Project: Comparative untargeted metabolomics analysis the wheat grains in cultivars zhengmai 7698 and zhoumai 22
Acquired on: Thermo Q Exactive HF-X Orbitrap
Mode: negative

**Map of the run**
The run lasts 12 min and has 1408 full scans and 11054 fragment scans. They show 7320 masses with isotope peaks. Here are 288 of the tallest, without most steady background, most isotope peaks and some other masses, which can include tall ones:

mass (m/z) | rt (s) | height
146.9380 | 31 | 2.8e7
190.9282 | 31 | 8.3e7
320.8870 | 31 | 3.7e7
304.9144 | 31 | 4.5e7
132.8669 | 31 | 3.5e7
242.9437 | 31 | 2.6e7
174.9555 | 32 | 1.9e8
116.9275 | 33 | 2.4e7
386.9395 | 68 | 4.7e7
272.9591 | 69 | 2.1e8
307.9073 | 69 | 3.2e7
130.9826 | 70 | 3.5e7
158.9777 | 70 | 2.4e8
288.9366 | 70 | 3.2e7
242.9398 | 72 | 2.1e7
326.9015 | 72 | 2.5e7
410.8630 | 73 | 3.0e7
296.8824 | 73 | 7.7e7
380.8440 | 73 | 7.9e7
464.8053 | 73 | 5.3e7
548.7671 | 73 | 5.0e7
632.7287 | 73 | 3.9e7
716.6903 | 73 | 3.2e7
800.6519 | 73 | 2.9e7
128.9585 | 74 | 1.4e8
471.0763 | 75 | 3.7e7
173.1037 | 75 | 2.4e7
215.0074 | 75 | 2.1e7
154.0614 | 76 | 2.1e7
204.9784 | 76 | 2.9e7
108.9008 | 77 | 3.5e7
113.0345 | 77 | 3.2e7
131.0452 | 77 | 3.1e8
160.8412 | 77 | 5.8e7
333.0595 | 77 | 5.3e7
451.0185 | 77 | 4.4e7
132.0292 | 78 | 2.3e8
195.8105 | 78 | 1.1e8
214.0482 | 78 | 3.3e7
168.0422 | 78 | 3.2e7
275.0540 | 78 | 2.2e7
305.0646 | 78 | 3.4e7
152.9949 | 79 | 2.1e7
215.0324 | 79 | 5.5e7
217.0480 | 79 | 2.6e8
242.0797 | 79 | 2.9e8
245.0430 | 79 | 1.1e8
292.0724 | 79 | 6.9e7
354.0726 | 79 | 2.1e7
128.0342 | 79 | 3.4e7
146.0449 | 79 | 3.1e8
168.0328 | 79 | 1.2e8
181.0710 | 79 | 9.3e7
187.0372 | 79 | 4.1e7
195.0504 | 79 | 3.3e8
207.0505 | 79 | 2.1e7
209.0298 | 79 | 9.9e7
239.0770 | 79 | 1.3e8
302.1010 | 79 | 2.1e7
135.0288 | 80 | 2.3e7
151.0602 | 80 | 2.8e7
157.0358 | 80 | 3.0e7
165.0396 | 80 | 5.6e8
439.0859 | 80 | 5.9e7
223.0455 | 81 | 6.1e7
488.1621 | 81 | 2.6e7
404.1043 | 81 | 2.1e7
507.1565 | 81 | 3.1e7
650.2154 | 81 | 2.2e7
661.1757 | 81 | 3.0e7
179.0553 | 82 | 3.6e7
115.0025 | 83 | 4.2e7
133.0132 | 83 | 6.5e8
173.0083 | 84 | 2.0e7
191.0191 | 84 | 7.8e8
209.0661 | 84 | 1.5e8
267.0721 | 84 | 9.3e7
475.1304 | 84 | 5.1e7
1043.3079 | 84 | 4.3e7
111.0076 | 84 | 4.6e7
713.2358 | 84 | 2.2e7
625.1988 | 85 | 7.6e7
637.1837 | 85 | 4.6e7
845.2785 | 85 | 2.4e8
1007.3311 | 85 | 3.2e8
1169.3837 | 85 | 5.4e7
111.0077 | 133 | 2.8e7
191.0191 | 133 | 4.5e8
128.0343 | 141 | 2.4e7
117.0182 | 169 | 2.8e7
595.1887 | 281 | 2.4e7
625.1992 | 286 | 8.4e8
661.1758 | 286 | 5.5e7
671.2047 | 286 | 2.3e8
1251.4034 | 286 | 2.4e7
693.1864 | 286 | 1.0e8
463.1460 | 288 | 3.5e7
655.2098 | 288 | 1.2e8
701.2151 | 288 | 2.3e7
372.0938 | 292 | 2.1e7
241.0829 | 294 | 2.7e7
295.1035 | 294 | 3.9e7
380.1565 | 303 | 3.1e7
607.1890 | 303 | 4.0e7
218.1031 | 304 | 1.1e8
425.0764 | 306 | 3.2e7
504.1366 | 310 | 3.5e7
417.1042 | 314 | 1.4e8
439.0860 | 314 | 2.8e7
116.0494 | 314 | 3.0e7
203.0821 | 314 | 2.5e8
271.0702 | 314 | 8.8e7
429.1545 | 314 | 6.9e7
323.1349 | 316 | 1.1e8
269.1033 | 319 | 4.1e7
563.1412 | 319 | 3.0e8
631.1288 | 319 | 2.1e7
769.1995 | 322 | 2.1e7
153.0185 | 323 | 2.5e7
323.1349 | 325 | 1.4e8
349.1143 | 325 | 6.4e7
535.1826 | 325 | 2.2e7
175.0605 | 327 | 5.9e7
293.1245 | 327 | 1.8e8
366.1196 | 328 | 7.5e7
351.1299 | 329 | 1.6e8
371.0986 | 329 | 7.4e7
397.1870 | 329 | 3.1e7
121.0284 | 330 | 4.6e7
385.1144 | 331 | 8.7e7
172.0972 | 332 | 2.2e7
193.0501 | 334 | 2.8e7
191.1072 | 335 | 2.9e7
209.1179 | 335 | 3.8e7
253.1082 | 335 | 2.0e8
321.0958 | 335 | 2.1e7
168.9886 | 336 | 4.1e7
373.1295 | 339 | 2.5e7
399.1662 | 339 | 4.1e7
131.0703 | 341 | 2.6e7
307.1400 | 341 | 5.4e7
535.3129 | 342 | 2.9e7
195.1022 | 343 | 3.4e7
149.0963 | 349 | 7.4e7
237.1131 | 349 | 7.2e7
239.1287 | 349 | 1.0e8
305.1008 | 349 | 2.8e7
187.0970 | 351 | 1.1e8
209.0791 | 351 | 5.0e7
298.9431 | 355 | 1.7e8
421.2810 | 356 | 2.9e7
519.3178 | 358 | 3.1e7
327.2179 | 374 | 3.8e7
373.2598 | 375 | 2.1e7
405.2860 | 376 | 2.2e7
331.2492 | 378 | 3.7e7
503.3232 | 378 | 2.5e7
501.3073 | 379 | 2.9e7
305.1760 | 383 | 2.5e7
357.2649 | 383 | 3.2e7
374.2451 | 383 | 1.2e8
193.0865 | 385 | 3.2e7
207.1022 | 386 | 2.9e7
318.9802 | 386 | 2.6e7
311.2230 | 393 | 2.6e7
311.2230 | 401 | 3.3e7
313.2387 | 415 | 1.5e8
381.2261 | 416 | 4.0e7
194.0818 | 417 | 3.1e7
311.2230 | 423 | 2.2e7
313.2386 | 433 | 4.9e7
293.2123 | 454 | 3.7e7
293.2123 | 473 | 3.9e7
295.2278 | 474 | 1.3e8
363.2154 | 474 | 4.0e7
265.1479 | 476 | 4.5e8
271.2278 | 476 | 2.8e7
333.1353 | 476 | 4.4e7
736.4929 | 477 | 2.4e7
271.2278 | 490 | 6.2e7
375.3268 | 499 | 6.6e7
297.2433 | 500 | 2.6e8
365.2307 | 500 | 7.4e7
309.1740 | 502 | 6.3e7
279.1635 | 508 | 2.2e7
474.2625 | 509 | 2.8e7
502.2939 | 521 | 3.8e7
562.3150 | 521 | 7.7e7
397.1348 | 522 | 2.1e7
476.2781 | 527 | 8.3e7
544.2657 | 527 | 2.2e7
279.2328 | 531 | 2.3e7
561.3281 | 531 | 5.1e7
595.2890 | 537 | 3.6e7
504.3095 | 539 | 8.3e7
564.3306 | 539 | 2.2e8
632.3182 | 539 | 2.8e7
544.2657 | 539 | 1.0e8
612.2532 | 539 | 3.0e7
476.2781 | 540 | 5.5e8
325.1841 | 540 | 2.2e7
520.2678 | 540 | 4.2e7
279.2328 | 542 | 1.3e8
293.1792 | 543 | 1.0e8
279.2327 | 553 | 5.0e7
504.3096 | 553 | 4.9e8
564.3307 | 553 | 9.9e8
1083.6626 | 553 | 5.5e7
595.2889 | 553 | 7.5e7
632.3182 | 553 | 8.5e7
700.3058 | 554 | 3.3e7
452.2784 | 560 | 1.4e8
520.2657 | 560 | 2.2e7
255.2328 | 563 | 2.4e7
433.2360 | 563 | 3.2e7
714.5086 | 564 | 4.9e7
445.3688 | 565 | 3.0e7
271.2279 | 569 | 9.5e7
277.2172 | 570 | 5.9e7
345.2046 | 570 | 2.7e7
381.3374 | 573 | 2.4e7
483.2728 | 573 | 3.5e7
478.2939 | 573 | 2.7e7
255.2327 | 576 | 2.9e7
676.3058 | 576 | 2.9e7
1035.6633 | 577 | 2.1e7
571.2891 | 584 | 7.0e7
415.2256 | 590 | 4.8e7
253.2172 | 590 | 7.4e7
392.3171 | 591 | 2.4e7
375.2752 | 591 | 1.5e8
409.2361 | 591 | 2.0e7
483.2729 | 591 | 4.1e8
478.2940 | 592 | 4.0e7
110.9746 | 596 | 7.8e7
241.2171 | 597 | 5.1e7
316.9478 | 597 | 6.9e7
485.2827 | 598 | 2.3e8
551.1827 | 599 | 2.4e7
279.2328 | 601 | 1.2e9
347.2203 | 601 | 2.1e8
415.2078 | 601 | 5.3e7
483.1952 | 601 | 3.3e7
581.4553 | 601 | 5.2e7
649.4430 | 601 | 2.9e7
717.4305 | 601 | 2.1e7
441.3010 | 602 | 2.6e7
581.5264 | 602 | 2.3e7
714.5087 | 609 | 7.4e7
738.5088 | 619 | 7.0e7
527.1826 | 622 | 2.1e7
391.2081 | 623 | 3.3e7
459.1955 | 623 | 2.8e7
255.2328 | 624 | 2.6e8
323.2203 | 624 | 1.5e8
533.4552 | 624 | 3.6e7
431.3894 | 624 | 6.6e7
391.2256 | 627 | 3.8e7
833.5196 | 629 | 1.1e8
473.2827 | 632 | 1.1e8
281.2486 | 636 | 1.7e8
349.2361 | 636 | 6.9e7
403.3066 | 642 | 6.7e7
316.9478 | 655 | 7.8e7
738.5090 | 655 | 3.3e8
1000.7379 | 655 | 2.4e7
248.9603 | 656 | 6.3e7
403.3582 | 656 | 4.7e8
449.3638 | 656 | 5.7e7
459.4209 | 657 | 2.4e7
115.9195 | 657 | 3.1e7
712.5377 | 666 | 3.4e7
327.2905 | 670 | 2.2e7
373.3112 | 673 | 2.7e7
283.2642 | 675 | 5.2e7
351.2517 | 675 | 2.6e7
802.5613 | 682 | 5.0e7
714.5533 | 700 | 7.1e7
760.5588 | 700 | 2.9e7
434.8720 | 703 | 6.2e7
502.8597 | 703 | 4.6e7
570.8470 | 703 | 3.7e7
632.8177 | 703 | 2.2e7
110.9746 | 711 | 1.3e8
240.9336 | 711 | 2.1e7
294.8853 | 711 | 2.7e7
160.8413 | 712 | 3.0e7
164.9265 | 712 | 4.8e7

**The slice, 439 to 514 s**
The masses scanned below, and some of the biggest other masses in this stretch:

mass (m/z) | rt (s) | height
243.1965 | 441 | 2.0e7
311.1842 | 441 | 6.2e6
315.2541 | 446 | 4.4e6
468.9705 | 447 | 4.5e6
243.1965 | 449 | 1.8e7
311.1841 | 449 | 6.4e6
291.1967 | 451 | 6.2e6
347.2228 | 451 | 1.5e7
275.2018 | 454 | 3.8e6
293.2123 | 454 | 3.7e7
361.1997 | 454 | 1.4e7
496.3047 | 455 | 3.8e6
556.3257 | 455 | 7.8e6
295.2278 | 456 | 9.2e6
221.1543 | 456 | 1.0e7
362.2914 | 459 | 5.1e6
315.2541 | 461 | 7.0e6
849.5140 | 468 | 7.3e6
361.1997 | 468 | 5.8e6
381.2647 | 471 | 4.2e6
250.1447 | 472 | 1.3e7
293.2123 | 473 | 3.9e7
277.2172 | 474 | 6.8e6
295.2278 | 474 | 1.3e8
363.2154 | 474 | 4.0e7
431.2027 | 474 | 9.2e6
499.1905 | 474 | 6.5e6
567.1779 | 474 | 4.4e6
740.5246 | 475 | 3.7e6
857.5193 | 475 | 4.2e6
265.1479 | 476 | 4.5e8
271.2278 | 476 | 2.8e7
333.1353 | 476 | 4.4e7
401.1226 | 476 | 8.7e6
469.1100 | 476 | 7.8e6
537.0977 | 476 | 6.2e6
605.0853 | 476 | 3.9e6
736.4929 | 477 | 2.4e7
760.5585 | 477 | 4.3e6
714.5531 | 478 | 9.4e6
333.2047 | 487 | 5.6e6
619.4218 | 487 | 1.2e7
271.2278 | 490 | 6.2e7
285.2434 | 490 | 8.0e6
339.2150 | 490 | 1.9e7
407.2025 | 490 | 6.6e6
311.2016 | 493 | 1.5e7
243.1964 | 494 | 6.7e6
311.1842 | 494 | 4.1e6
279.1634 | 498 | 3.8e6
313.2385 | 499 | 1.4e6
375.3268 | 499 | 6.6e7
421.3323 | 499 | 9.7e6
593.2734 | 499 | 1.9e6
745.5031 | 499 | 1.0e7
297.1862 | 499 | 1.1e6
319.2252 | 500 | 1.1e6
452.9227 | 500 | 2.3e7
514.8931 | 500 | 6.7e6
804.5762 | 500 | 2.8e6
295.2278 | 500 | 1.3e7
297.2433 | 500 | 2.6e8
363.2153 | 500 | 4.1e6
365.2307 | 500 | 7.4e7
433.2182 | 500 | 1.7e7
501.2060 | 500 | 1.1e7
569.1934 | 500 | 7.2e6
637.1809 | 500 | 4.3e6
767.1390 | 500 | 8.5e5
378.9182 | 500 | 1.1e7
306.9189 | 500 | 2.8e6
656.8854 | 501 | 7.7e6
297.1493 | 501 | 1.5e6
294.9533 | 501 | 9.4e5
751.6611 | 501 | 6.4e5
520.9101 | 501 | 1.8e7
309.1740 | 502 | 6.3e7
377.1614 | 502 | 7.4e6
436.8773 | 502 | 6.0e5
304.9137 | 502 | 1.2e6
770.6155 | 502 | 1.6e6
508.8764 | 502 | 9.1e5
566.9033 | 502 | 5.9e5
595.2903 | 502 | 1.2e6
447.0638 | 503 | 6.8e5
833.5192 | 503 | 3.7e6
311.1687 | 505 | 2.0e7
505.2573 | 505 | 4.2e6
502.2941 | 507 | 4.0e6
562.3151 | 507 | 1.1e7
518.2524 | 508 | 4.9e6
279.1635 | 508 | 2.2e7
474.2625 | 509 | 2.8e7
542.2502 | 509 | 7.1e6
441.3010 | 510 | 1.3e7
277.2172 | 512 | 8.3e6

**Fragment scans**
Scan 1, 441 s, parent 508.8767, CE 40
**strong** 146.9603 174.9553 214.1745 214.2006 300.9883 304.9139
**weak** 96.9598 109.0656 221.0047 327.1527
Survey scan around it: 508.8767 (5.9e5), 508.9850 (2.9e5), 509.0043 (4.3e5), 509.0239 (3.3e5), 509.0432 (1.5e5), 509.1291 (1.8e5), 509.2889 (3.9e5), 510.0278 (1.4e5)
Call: Likely inorganic or metal-containing ion. A better scan would help confirm this. The spectrum may be mixed.

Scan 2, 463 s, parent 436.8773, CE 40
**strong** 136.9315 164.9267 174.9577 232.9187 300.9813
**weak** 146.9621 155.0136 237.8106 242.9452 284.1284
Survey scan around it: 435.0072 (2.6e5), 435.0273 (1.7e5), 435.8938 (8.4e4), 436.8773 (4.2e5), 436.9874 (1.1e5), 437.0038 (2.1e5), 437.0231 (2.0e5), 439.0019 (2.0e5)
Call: Likely inorganic or metal-containing ion. The spectrum may be mixed.

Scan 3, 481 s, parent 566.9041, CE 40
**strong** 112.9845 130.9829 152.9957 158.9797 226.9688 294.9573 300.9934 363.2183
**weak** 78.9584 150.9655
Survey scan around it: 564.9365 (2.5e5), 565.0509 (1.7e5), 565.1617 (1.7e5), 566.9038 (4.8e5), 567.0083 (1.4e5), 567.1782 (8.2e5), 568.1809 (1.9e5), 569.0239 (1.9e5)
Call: Likely inorganic or metal-containing ion. The spectrum may be mixed.

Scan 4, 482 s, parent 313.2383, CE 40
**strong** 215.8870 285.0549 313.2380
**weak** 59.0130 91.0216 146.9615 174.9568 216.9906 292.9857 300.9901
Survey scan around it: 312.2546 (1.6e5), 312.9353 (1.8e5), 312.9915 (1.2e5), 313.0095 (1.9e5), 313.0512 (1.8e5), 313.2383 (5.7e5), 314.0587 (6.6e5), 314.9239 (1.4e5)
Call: Tentative composition C18H33O4-. Some main peaks are unassigned, so the spectrum may be mixed. The spectrum may be mixed.

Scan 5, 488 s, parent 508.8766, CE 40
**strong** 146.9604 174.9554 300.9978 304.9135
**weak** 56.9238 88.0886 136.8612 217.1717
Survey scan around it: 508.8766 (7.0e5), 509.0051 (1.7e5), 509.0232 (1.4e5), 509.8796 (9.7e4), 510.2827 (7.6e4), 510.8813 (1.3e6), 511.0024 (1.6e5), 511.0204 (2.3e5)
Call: Likely inorganic or metal-containing ion.

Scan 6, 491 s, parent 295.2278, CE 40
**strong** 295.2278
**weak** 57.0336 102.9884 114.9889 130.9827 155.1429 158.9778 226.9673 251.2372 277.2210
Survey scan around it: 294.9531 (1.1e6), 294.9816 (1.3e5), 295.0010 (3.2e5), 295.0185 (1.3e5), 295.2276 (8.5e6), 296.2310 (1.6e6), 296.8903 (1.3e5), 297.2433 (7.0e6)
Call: Losses from the precursor: CO2 to 251.2372.

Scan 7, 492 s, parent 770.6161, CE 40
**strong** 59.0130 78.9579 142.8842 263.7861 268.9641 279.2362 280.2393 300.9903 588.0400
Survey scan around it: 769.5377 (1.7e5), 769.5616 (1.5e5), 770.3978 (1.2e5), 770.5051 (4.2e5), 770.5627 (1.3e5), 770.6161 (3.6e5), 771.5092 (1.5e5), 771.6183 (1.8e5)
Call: Tentative composition C44H84NO9-. A better scan would help confirm this. Some main peaks are unassigned, so the spectrum may be mixed. The spectrum may be mixed.

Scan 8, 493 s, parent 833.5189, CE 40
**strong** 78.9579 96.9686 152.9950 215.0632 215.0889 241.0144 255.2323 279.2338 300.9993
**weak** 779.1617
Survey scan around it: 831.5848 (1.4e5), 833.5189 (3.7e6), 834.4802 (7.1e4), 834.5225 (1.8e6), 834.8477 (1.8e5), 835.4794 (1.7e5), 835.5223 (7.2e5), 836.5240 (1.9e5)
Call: Ion formula C43H78O13P-; adduct and structure open. A better scan would help confirm this.

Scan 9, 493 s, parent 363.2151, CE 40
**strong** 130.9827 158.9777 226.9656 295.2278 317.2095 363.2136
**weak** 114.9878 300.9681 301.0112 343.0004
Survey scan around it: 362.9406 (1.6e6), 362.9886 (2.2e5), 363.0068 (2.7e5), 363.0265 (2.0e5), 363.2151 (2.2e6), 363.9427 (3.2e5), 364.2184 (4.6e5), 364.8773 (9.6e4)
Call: Ion formula C19H32NaO5-; adduct and structure open. Another ion of the same compound would help confirm this. The spectrum may be mixed.

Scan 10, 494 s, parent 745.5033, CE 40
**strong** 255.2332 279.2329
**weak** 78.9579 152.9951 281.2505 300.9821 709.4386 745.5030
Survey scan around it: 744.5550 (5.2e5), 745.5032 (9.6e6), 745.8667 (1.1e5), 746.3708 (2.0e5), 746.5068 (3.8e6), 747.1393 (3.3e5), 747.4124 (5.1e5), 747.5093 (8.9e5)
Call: Tentative composition C40H74O10P-. This spectrum alone may not be enough to confirm it.

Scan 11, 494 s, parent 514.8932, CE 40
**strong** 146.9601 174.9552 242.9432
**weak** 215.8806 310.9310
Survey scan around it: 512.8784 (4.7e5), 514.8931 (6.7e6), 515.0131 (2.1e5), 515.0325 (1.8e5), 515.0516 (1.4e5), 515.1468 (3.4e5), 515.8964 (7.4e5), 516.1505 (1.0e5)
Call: Likely inorganic or metal-containing ion. A better scan would help confirm this.

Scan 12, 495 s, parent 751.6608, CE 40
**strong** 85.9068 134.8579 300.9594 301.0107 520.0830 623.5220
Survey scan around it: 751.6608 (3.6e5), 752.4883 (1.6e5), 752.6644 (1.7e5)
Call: Tentative composition C50H87O4-. Another ion of the same compound would help confirm this. Some main peaks are unassigned, so the spectrum may be mixed.

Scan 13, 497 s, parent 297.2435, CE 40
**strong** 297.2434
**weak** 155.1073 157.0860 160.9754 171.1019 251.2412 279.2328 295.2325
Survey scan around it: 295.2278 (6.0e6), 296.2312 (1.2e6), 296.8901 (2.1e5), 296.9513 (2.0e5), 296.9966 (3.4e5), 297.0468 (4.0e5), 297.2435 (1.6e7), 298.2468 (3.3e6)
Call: Unassigned.

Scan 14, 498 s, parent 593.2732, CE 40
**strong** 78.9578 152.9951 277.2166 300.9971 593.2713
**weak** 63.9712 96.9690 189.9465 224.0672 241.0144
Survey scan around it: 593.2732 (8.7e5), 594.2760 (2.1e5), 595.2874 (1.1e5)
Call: Probably LPI 18:3, C27H47O12P, as [M-H]-.

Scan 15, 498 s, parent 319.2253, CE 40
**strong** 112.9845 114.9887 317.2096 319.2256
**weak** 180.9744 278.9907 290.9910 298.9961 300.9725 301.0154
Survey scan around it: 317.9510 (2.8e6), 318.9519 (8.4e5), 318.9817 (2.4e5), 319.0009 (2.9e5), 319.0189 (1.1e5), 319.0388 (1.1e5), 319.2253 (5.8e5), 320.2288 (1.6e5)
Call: Tentative composition C20H31O3-. The spectrum may be mixed.

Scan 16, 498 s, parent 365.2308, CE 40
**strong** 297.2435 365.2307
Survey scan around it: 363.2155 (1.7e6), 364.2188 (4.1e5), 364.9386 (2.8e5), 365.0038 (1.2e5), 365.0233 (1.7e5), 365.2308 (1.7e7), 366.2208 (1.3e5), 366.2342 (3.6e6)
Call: Elutes with scan 15, and the two masses fit one molecule, C20H32O3, as [M-H]- there and [M+HCOO]- here. Without that clue: Ion formula C19H34NaO5-; adduct and structure open. Another ion of the same compound would help confirm this.

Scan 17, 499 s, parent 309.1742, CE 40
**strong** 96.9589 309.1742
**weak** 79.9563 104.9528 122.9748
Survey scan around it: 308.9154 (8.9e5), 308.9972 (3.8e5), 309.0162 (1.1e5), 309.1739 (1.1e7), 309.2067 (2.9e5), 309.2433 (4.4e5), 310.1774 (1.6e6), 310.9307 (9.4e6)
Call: Candidate ion formulas, none certain: C14H29O5S-, score 0.87. Under C14H29O5S-: fragments: 122.9748 C2H3O4S-, 96.9589 HO4S-.

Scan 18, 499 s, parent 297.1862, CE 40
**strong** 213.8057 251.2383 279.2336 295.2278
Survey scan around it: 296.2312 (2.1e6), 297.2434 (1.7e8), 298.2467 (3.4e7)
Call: Tentative composition C20H25O2-. The spectrum may be mixed.

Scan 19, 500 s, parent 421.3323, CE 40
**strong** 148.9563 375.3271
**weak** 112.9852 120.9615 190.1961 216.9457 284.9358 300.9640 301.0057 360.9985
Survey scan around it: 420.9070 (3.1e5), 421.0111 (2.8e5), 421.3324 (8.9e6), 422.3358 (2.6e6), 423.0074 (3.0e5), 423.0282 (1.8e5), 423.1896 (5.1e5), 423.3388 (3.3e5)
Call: Ion formula C26H45O4-; adduct and structure open.

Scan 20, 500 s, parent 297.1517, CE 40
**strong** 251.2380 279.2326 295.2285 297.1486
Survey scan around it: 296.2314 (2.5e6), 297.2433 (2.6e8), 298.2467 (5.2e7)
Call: Tentative composition C14H26NaO3S-. Another ion of the same compound would help confirm this. The spectrum may be mixed.

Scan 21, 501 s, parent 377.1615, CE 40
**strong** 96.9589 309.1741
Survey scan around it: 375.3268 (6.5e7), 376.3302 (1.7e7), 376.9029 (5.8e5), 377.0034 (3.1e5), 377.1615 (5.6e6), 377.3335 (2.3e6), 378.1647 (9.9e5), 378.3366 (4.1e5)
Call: Ion formula C15H30NaO7S-; adduct and structure open. Another ion of the same compound would help confirm this.

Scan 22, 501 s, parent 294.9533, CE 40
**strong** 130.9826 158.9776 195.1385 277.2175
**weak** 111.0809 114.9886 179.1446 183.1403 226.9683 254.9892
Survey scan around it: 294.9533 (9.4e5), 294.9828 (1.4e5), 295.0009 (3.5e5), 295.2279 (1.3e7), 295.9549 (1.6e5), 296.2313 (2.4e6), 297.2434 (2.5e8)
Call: Likely inorganic or metal-containing ion. A better scan would help confirm this. The spectrum may be mixed.

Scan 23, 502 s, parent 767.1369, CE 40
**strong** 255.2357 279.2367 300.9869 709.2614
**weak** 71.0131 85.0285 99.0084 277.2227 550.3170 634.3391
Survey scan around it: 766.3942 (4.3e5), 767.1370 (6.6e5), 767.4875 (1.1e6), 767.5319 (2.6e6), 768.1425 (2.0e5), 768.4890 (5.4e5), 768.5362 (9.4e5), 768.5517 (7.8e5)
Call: Unassigned. The spectrum may be mixed.

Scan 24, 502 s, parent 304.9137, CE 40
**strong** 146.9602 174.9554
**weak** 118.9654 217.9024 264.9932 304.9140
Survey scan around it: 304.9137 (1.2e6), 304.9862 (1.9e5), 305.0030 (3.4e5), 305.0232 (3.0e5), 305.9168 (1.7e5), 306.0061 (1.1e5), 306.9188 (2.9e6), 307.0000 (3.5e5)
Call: Likely inorganic or metal-containing ion.

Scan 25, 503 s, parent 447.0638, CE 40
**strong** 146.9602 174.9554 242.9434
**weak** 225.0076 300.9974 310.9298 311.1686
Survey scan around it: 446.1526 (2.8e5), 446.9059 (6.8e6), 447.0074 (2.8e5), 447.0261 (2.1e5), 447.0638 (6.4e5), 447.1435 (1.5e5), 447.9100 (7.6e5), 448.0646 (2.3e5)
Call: Likely inorganic or metal-containing ion. The spectrum may be mixed.

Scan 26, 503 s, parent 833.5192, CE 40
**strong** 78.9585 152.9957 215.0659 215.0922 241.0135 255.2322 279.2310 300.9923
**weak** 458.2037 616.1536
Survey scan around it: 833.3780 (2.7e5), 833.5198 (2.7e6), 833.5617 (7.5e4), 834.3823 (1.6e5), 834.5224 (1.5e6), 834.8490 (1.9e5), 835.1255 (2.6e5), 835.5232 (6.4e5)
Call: Tentative composition C43H78O13P-. A better scan would help confirm this.

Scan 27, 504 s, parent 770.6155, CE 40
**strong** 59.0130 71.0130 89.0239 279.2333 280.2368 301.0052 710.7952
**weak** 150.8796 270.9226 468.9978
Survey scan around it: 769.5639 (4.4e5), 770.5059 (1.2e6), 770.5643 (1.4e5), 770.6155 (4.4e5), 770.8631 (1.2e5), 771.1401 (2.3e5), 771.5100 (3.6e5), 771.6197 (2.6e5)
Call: Tentative composition C44H84NO9-. Some main peaks are unassigned, so the spectrum may be mixed. The spectrum may be mixed.

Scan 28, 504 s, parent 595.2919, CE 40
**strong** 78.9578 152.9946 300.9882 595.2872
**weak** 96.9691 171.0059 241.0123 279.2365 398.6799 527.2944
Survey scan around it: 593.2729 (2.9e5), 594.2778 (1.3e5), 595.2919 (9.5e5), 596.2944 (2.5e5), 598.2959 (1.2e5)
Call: A weak lead: LPI 18:2, C27H49O12P, [M-H]-. A better scan would help confirm this.
Annotated peaks: 78.9578: O3P- | 96.9691: H2O4P- | 152.9946: C3H6O5P- | 171.0059: C3H8O6P- | 595.2872: precursor

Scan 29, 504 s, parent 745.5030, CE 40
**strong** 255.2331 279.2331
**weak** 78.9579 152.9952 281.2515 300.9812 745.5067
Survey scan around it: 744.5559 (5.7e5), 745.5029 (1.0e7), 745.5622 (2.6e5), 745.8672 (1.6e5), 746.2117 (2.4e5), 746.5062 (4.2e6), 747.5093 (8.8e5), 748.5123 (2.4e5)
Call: Tentative composition C40H74O10P-. This spectrum alone may not be enough to confirm it.

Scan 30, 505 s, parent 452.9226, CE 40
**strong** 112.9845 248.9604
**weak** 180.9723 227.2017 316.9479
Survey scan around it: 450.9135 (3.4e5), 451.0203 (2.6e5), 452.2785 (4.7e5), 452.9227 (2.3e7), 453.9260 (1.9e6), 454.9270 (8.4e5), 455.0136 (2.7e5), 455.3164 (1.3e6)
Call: Likely inorganic or metal-containing ion.

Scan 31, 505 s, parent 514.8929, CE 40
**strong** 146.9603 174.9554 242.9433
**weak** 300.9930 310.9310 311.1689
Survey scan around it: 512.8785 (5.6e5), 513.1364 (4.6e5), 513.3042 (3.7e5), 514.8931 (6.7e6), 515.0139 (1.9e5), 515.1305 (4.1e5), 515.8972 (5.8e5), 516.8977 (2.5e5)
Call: Likely inorganic or metal-containing ion. A better scan would help confirm this.

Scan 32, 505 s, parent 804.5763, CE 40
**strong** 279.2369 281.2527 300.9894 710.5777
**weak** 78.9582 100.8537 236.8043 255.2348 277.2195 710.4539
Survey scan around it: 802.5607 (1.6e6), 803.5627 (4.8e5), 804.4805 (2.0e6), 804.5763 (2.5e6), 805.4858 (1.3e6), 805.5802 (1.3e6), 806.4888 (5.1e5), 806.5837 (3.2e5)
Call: Ion formula C43H83NO10P-; adduct and structure open.

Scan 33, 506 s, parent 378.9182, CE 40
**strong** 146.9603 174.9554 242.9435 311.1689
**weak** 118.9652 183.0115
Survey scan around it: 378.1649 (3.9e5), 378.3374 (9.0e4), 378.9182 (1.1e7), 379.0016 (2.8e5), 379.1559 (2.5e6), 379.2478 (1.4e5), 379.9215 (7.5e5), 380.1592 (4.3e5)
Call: Likely inorganic or metal-containing ion.

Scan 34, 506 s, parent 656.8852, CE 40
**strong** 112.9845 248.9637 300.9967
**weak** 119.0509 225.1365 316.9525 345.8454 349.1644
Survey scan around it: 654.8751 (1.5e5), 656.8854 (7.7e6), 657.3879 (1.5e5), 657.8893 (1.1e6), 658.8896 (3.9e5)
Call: Likely inorganic or metal-containing ion. A better scan would help confirm this.

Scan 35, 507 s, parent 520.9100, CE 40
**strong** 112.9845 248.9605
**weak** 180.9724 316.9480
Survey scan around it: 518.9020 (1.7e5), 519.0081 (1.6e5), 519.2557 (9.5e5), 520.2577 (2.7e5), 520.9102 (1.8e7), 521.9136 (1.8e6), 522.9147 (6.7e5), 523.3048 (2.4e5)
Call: Likely inorganic or metal-containing ion.

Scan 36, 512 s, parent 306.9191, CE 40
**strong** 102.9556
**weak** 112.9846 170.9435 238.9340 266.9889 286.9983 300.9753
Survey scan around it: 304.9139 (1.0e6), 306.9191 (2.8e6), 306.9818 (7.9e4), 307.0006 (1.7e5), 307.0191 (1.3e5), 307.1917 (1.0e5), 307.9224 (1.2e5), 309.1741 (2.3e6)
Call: Likely inorganic or metal-containing ion.

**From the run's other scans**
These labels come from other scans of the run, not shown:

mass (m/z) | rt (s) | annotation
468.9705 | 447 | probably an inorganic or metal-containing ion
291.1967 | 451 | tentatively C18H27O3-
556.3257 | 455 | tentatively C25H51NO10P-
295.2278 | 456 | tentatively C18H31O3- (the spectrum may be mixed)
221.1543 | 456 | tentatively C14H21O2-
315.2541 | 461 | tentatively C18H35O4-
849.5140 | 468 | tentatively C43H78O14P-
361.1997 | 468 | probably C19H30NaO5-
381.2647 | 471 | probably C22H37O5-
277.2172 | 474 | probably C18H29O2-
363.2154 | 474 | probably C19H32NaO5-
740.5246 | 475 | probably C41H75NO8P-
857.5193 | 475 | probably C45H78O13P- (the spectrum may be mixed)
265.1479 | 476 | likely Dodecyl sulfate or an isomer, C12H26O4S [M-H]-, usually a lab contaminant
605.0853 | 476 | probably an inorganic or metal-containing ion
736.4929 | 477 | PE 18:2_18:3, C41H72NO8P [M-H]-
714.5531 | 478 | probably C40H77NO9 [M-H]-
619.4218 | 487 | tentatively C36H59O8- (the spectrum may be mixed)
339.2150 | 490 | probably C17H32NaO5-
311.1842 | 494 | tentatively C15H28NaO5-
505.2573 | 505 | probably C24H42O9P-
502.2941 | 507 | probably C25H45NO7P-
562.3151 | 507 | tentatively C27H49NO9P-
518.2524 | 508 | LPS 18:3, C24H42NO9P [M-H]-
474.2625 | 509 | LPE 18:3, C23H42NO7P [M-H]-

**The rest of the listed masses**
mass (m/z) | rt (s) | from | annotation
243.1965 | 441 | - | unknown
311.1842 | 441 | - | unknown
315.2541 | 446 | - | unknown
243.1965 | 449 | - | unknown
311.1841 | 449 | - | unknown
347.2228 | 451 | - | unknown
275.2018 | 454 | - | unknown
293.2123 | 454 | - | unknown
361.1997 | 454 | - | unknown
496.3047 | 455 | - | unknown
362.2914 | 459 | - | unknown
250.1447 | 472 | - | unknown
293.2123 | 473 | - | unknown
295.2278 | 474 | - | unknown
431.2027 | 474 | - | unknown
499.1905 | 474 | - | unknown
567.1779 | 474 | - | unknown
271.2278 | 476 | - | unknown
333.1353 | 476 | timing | probably [M-H+HCOONa]- of the molecule that gives 265.1479 (likely Dodecyl sulfate or an isomer), usually a lab contaminant
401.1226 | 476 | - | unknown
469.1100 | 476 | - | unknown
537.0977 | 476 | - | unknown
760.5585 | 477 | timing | probably [M+HCOO]- of the molecule that gives 714.5531 (C40H77NO9)
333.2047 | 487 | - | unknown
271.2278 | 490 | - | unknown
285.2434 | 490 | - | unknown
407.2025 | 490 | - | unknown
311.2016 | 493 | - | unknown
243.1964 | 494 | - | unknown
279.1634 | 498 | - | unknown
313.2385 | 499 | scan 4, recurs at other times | tentatively C18H33O4- (the spectrum may be mixed) (perhaps background, or a peak's tail)
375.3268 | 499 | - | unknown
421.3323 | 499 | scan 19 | probably C26H45O4-
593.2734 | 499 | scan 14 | likely LPI 18:3, C27H47O12P [M-H]-
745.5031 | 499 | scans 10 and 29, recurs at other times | tentatively C40H74O10P- (perhaps background, or a peak's tail)
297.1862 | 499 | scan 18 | tentatively C20H25O2- (the spectrum may be mixed)
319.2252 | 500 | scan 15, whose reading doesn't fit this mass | unknown
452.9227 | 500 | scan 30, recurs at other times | probably an inorganic or metal-containing ion (perhaps background, or a peak's tail)
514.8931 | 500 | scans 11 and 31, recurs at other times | probably an inorganic or metal-containing ion (perhaps background, or a peak's tail)
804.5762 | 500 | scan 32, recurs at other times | probably C43H83NO10P- (perhaps background, or a peak's tail)
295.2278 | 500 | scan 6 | unknown
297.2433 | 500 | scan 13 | unknown
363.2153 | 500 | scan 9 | probably C19H32NaO5- (the spectrum may be mixed)
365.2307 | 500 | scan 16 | probably C19H34NaO5-
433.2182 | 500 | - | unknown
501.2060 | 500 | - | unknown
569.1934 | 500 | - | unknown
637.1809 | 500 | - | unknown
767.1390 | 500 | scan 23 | unknown
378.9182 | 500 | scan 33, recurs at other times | probably an inorganic or metal-containing ion (perhaps background, or a peak's tail)
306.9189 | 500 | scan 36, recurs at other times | probably an inorganic or metal-containing ion (perhaps background, or a peak's tail)
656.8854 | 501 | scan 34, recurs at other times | probably an inorganic or metal-containing ion (perhaps background, or a peak's tail)
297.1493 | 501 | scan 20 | tentatively C14H26NaO3S- (the spectrum may be mixed)
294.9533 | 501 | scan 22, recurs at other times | probably an inorganic or metal-containing ion (perhaps background, or a peak's tail)
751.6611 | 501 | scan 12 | tentatively C50H87O4- (the spectrum may be mixed)
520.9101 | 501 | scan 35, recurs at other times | probably an inorganic or metal-containing ion (perhaps background, or a peak's tail)
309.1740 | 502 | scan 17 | unknown
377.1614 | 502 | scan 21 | probably C15H30NaO7S-
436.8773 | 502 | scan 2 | probably an inorganic or metal-containing ion
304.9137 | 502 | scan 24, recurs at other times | probably an inorganic or metal-containing ion (perhaps background, or a peak's tail)
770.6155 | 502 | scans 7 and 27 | tentatively C44H84NO9- (the spectrum may be mixed)
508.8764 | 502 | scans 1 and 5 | probably an inorganic or metal-containing ion
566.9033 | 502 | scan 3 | probably an inorganic or metal-containing ion
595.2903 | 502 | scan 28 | tentatively LPI 18:2, C27H49O12P [M-H]-
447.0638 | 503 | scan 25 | probably an inorganic or metal-containing ion
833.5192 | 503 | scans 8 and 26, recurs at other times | probably C43H78O13P- (perhaps background, or a peak's tail)
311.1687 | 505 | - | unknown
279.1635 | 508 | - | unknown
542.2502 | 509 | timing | probably [M-H+HCOONa]- of the molecule that gives 474.2625 (LPE 18:3)
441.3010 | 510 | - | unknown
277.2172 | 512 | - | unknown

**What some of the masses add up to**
- At 476 s, 2 masses probably come from one molecule, likely Dodecyl sulfate or an isomer (C12H26O4S), usually a lab contaminant: 265.1479 [M-H]- and 333.1353 [M-H+HCOONa]-.
- At 478 s, 2 masses probably come from one molecule, C40H77NO9: 714.5531 [M-H]- and 760.5585 [M+HCOO]-.
- At 509 s, 2 masses probably come from one molecule, LPE 18:3 (C23H42NO7P): 474.2625 [M-H]- and 542.2502 [M-H+HCOONa]-.